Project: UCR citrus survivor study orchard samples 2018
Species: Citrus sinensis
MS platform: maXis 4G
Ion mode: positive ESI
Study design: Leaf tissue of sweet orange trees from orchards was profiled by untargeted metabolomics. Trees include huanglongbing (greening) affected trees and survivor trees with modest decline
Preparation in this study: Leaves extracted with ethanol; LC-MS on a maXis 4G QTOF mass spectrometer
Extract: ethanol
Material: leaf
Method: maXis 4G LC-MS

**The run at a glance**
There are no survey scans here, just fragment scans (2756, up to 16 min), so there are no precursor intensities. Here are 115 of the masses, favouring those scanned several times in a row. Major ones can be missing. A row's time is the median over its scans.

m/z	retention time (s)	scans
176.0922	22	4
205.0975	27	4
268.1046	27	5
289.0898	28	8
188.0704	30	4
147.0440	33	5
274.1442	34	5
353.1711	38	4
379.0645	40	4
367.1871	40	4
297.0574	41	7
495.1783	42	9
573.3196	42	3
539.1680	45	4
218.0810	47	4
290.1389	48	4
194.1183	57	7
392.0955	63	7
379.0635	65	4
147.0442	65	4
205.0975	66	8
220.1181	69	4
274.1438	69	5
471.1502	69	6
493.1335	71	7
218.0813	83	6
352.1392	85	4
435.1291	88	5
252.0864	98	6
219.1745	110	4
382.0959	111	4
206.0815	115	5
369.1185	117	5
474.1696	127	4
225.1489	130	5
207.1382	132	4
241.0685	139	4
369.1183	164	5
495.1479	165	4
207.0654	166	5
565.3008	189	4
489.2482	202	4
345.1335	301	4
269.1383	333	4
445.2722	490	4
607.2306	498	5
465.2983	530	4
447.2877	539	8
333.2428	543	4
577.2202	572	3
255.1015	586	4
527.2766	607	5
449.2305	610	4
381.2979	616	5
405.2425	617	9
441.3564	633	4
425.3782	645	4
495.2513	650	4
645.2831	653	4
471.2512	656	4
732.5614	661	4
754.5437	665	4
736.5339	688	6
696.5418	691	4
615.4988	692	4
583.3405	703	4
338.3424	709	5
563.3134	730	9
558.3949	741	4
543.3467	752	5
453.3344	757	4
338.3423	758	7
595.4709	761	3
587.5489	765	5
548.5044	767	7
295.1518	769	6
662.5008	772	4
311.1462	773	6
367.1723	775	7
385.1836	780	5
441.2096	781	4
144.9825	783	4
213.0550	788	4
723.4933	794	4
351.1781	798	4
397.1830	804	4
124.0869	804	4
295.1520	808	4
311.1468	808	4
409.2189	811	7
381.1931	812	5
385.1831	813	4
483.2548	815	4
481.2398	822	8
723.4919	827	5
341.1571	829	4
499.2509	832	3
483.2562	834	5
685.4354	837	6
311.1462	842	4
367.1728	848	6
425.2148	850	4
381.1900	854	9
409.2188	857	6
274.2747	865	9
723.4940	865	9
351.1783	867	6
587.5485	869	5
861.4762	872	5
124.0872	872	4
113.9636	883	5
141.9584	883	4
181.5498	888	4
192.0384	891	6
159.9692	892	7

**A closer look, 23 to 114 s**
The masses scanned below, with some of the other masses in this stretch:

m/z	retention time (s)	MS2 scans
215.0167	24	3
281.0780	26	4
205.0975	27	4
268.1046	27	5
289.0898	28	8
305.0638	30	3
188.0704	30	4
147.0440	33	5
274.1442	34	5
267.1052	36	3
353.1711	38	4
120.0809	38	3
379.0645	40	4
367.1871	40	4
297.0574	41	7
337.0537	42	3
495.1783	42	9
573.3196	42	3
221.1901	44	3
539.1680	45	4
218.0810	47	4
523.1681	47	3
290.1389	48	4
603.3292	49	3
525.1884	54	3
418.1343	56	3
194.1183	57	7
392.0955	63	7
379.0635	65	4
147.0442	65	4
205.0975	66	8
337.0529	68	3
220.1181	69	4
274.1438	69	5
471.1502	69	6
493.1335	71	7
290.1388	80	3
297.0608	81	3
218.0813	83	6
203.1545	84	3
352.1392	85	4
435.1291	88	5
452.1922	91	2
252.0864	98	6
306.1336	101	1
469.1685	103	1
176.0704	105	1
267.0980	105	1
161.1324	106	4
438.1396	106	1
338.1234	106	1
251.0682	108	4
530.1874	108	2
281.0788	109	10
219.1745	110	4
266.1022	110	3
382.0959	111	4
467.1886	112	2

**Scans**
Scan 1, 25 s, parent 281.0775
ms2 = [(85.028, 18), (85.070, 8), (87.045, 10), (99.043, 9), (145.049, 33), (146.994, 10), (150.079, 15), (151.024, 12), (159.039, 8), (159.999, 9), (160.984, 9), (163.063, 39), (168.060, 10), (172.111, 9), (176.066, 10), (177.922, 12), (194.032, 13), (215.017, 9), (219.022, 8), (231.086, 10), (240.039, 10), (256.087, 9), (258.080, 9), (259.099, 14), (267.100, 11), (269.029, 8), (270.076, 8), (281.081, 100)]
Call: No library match. Formula: undetermined. Small ions: 85.028 C4H5O2+.

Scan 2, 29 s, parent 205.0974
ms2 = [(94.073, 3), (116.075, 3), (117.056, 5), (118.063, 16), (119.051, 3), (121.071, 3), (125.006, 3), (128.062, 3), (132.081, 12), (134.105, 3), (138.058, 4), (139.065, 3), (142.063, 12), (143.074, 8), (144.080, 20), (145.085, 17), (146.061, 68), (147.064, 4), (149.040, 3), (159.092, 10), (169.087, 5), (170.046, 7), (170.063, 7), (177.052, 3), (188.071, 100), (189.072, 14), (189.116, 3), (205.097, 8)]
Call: Likely Tryptophan, NC(Cc1c[nH]c2ccccc12)C(=O)O (C11H12N2O2, [M+H]+). This scan alone may not settle the call. Confidence 0.87.
Chance of each structure for C11H12N2O2 [M+H]+: Tryptophan, NC(Cc1c[nH]c2ccccc12)C(=O)O, p=87% | other, p=13%
Peak assignments: 132.081 = C9H10N+ (*Cc1c[nH]c2ccccc12) | 144.080 = C10H10N+ (loss of CH3NO2) | 146.061 = C9H8NO+ (loss of C2H5NO) | 159.092 = C10H11N2+ tryptophan immonium | 188.071 = C11H10NO2+ (loss of NH3) | 205.097 = precursor

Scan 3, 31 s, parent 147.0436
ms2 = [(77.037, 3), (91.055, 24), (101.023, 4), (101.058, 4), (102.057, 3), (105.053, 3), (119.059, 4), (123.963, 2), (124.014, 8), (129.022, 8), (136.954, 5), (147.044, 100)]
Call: Best ion formula, uncertain: C9H7O2+. This scan alone may not settle the call.

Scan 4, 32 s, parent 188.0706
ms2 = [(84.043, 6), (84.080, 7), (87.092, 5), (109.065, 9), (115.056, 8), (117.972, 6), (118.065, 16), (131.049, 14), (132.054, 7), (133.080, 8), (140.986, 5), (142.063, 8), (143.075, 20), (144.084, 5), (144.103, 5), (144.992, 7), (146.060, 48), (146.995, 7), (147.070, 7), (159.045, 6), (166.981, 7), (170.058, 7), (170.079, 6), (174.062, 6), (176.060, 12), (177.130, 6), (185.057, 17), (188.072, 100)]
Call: Elutes with scan 2, and the two masses fit one molecule, C11H12N2O2, as [M+H]+ there and [M+H-NH3]+ here. The ion is then C11H10NO2+.

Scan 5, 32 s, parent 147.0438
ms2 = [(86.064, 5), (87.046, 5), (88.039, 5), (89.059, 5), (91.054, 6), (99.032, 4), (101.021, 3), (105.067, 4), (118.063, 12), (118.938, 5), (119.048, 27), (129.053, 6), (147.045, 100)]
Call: Ion formula C9H7O2+; adduct and structure open. This scan alone may not settle the call.

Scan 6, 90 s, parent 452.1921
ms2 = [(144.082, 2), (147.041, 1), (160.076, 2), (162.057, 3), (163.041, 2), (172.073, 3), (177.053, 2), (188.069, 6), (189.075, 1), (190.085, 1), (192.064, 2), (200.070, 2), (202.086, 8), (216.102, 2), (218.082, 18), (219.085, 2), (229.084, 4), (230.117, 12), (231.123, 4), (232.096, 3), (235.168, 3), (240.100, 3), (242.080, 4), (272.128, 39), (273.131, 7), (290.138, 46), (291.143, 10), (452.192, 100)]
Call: C22H30NO9+; most likely C22H29NO9 as [M+H]+. No structure assigned. Confidence 0.94. Likely class: Quinolines and derivatives.
Peak assignments: 160.076 = C10H10NO+ | 200.070 = C12H10NO2+ | 202.086 = C12H12NO2+ | 216.102 = C13H14NO2+ | 218.082 = C12H12NO3+ | 230.117 = C14H16NO2+ | 232.096 = C13H14NO3+ | 272.128 = C16H18NO3+ | 290.138 = C16H20NO4+ | 452.192 = precursor

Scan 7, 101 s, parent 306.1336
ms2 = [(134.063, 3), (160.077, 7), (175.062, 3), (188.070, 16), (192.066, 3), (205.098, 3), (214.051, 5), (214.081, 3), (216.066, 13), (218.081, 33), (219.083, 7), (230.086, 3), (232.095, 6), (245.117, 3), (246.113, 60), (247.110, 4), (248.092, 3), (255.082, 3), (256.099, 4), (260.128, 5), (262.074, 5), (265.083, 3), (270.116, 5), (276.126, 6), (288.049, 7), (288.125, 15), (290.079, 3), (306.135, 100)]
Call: C16H20NO5+; most likely C16H19NO5 as [M+H]+. No structure assigned. This scan alone may not settle the call. Confidence 0.76.
Peak assignments: 188.070 = C11H10NO2+ | 192.066 = C10H10NO3+ | 216.066 = C12H10NO3+ (loss of C4H10O2) | 218.081 = C12H12NO3+ (loss of C4H8O2) | 245.117 = C15H17O3+ (loss of CH3NO2) | 246.113 = C14H16NO3+ (loss of C2H4O2) | 248.092 = C13H14NO4+ (loss of C3H6O) | 260.128 = C15H18NO3+ (loss of CH2O2) | 288.125 = C16H18NO4+ (loss of H2O)

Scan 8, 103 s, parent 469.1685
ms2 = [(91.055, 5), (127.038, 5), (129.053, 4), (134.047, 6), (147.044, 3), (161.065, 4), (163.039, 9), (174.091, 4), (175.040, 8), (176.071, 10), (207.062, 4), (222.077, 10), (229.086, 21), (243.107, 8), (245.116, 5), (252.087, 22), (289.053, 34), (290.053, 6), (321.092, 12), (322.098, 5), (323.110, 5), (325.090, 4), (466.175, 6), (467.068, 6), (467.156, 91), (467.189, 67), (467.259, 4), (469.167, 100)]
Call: Ion formula C20H30NaO11+; adduct and structure open. Another ion of the same compound would help confirm this.

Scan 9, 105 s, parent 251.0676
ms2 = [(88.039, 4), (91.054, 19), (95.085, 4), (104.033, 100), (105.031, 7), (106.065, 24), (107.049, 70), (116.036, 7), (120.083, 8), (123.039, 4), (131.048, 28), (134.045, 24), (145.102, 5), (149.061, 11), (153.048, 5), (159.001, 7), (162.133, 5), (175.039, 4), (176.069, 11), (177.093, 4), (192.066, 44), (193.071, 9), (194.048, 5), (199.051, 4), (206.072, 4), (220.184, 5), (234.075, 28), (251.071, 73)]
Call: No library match. Formula: undetermined. Small ions: 106.065 C7H8N+, 91.054 C7H7+. Often a marker: 91.054 (benzyl or tropylium); isomers are possible.

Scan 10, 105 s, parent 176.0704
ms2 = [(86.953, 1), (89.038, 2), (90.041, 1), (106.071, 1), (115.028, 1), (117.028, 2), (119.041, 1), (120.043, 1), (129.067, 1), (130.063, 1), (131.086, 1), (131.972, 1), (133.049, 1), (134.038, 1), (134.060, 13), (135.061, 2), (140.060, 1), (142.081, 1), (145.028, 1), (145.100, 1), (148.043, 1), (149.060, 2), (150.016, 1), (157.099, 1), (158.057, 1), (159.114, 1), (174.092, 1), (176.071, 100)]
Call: C10H10NO2+; most likely C10H9NO2 as [M+H]+. No structure assigned. Confidence 0.90.
Peak assignments: 89.038 = C7H5+ (loss of C3H5NO2) | 134.060 = C8H8NO+ (loss of C2H2O) | 145.028 = C9H5O2+ (loss of CH5N) | 149.060 = C9H9O2+ (loss of HCN) | 176.071 = precursor

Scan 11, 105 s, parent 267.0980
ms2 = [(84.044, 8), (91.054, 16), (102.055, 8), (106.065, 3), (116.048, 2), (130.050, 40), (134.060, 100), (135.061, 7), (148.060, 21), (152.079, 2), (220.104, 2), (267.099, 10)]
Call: C12H15N2O5+; most likely C12H14N2O5 as [M+H]+. No structure assigned. Confidence 0.96. Likely class: Carboxylic acids and derivatives.
Chance of each structure for C12H14N2O5 [M+H]+: CNc1ccccc1C(=O)NC(CC(=O)O)C(=O)O (in silico), p=21% | other, p=79%
Peak assignments: 84.044 = C4H6NO+ | 91.054 = C7H7+ | 102.055 = C4H8NO2+ | 130.050 = C5H8NO3+ | 134.060 = C8H8NO+ | 148.060 = C5H10NO4+ | 267.099 = precursor

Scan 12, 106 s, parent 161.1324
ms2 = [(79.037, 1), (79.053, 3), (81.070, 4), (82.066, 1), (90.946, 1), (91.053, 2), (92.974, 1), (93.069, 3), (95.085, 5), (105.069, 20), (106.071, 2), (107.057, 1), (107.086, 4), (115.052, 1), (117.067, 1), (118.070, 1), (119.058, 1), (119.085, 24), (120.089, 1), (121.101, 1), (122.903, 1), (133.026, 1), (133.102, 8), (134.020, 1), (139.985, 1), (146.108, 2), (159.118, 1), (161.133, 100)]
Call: Ion formula C12H17+; adduct and structure open. This scan alone may not settle the call. Confidence 0.98.
Peak assignments: 81.070 = C6H9+ (loss of C6H8) | 95.085 = C7H11+ (loss of C5H6) | 107.086 = C8H11+ (loss of C4H6) | 119.085 = C9H11+ (loss of C3H6) | 121.101 = C9H13+ (loss of C3H4) | 133.102 = C10H13+ (loss of C2H4) | 161.133 = precursor

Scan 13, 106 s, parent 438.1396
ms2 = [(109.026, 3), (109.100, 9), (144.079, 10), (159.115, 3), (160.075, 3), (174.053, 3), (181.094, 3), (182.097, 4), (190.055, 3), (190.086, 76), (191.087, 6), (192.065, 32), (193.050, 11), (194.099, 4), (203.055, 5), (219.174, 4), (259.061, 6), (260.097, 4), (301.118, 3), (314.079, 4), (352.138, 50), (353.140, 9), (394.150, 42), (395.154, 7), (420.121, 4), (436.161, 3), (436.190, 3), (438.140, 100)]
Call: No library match. Formula: undetermined. Precursor loses CO2 to 394.150, C3H2O3 to 352.138.

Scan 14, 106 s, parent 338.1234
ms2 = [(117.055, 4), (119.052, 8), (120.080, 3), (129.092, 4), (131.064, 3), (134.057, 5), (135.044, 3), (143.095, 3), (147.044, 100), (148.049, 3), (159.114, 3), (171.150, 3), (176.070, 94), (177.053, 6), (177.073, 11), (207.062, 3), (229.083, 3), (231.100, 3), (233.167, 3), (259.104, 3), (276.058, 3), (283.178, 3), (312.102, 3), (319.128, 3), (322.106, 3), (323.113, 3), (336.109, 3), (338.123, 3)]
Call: Best ion formula, uncertain: C16H20NO7+. Confidence 0.60.
Peak assignments: 117.055 = C5H9O3+ | 147.044 = C9H7O2+ | 176.070 = C10H10NO2+ | 338.123 = precursor

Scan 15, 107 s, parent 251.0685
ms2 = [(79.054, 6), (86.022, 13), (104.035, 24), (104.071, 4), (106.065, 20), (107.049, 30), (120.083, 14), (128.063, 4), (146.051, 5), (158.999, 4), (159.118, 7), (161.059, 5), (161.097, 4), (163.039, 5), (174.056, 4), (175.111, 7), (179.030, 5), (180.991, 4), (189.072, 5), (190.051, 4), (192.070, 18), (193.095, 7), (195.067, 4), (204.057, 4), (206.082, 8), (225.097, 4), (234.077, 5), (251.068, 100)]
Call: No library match. Formula: undetermined. Small ions: 107.049 C7H7O+, 106.065 C7H8N+, 104.035 C3H6NO3+, 79.054 C6H7+.

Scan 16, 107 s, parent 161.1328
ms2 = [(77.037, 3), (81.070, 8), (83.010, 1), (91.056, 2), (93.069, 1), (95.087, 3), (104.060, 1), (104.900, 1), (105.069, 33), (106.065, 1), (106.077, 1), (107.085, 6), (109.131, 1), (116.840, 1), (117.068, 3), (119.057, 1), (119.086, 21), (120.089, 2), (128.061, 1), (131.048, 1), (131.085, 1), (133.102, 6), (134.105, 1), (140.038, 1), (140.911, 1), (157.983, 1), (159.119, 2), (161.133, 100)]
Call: Ion formula C12H17+; adduct and structure open. This scan alone may not settle the call. Confidence 0.98.
Peak assignments: 81.070 = C6H9+ (loss of C6H8) | 105.069 = C8H9+ (loss of C4H8) | 107.085 = C8H11+ (loss of C4H6) | 119.086 = C9H11+ (loss of C3H6) | 161.133 = precursor

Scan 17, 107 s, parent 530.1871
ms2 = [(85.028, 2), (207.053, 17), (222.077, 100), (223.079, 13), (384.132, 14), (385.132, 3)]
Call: C23H32NO13+; most likely C23H31NO13 as [M+H]+. No structure assigned. Confidence 0.78.
Peak assignments: 207.053 = C10H9NO4+• | 222.077 = C11H12NO4+

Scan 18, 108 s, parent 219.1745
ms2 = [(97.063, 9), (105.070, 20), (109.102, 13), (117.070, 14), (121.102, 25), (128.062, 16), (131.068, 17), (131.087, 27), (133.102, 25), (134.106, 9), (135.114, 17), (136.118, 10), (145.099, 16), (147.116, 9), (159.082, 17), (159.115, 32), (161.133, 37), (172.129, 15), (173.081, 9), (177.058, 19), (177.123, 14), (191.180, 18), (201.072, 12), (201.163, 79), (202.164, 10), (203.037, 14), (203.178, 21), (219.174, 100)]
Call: Ion formula C15H23O+; adduct and structure open.

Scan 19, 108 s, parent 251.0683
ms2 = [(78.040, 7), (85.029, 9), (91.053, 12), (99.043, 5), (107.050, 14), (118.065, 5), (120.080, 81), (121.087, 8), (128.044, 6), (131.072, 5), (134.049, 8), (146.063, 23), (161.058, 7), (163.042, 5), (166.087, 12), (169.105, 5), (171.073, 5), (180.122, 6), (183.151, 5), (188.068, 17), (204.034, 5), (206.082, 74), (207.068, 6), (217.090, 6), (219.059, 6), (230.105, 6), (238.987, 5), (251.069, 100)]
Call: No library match. Formula: undetermined. Small ions: 121.087 C5H13O3+, 118.065 C8H8N+, 85.029 C4H5O2+.

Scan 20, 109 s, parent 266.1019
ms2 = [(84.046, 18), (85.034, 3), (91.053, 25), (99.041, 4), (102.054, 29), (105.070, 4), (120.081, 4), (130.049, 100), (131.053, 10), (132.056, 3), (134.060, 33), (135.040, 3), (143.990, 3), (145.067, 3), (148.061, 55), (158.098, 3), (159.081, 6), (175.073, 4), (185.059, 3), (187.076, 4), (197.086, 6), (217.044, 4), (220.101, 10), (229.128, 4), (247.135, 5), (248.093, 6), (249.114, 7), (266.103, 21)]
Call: Likely N-Phenylacetylglutamic acid, O=C(O)CCC(NC(=O)Cc1ccccc1)C(=O)O (C13H15NO5, [M+H]+). Confidence 0.81.
Chance of each structure for C13H15NO5 [M+H]+: N-Phenylacetylglutamic acid, O=C(O)CCC(NC(=O)Cc1ccccc1)C(=O)O, p=81% | other, p=19%
Peak assignments: 91.053 = C7H7+ benzyl/tropylium | 130.049 = C5H8NO3+ | 134.060 = C8H8NO+ (*NC(=O)Cc1ccccc1) | 148.061 = C5H10NO4+ (*NC(CCC(=O)O)C(=O)O) | 159.081 = C11H11O+ | 266.103 = precursor

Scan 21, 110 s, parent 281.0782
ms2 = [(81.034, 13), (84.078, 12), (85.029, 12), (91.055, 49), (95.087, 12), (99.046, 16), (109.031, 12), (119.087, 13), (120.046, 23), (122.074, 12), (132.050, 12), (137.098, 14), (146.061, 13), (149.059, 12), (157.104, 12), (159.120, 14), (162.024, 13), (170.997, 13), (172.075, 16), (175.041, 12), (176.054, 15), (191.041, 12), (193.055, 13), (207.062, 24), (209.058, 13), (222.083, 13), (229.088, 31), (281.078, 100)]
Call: Best ion formula, uncertain: C15H14NaO4+. Much of the strong signal is not assigned to this ion.

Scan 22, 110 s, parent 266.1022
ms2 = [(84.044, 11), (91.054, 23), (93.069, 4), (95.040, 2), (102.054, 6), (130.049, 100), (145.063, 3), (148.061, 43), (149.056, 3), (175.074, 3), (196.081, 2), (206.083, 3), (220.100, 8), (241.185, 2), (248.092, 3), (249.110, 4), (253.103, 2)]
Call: Likely N-Phenylacetylglutamic acid, O=C(O)CCC(NC(=O)Cc1ccccc1)C(=O)O (C13H15NO5, [M+H]+). Confidence 0.83.
Chance of each structure for C13H15NO5 [M+H]+: N-Phenylacetylglutamic acid, O=C(O)CCC(NC(=O)Cc1ccccc1)C(=O)O, p=83% | other, p=17%
Peak assignments: 84.044 = C4H6NO+ | 91.054 = C7H7+ benzyl/tropylium | 102.054 = C4H8NO2+ | 130.049 = C5H8NO3+ | 148.061 = C5H10NO4+ (*NC(CCC(=O)O)C(=O)O)

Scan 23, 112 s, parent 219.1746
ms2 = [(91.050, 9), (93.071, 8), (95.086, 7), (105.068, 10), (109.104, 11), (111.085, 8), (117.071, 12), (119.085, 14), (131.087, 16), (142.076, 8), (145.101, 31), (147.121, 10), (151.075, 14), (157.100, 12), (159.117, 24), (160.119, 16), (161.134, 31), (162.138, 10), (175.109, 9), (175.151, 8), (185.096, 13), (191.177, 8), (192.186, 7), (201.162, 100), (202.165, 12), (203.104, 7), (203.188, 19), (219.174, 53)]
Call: Ion formula C15H23O+; adduct and structure open.

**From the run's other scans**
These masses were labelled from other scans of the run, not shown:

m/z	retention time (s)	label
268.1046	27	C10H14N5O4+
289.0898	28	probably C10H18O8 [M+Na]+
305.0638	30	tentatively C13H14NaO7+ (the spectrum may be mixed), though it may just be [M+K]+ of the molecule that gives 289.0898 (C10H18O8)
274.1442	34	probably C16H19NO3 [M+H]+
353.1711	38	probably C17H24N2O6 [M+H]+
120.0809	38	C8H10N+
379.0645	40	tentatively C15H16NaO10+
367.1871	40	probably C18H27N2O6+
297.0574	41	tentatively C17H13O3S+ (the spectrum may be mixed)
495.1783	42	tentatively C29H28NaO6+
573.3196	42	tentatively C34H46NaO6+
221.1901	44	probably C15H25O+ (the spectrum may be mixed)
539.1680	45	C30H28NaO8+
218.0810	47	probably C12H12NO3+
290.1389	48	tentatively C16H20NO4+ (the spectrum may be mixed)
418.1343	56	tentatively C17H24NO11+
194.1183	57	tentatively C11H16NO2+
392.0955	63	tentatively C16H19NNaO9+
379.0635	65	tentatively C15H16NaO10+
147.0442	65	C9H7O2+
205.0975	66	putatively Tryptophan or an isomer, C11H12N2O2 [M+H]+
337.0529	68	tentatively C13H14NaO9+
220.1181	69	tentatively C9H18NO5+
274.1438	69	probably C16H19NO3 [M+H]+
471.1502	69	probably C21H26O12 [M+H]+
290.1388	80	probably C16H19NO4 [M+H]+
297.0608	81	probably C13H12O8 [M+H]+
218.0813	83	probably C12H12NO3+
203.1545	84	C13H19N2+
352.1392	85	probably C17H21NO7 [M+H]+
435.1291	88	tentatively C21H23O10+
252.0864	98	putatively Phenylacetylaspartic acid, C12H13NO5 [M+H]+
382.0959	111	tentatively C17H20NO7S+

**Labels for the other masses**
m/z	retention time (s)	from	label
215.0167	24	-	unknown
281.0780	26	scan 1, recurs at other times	unknown (perhaps background, or a peak's tail)
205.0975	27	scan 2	likely Tryptophan, C11H12N2O2 [M+H]+
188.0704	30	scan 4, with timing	probably [M+H-NH3]+ of the molecule that gives 205.0975 (likely Tryptophan)
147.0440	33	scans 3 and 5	tentatively C9H7O2+
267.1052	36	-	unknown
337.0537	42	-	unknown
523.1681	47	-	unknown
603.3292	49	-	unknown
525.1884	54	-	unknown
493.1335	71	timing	probably [M+Na]+ of the molecule that gives 471.1502 (C21H26O12)
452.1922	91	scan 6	probably C22H29NO9 [M+H]+
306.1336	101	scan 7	probably C16H19NO5 [M+H]+
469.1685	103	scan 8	probably C20H30NaO11+
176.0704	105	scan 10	probably C10H9NO2 [M+H]+
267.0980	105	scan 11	probably C12H14N2O5 [M+H]+
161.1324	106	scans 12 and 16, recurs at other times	probably C12H17+ (perhaps background, or a peak's tail)
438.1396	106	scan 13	unknown
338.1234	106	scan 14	tentatively C16H20NO7+
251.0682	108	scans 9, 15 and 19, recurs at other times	unknown (perhaps background, or a peak's tail)
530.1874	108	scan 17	probably C23H31NO13 [M+H]+
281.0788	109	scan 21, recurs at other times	tentatively C15H14NaO4+ (the spectrum may be mixed) (perhaps background, or a peak's tail)
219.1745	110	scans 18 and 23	probably C15H23O+
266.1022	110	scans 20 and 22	likely N-Phenylacetylglutamic acid, C13H15NO5 [M+H]+
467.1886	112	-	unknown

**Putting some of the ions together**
- At 27 s, 2 masses probably come from one molecule, likely Tryptophan (C11H12N2O2): 205.0975 [M+H]+ and 188.0704 [M+H-NH3]+.
- At 69 s, 2 masses probably come from one molecule, C21H26O12: 471.1502 [M+H]+ and 493.1335 [M+Na]+.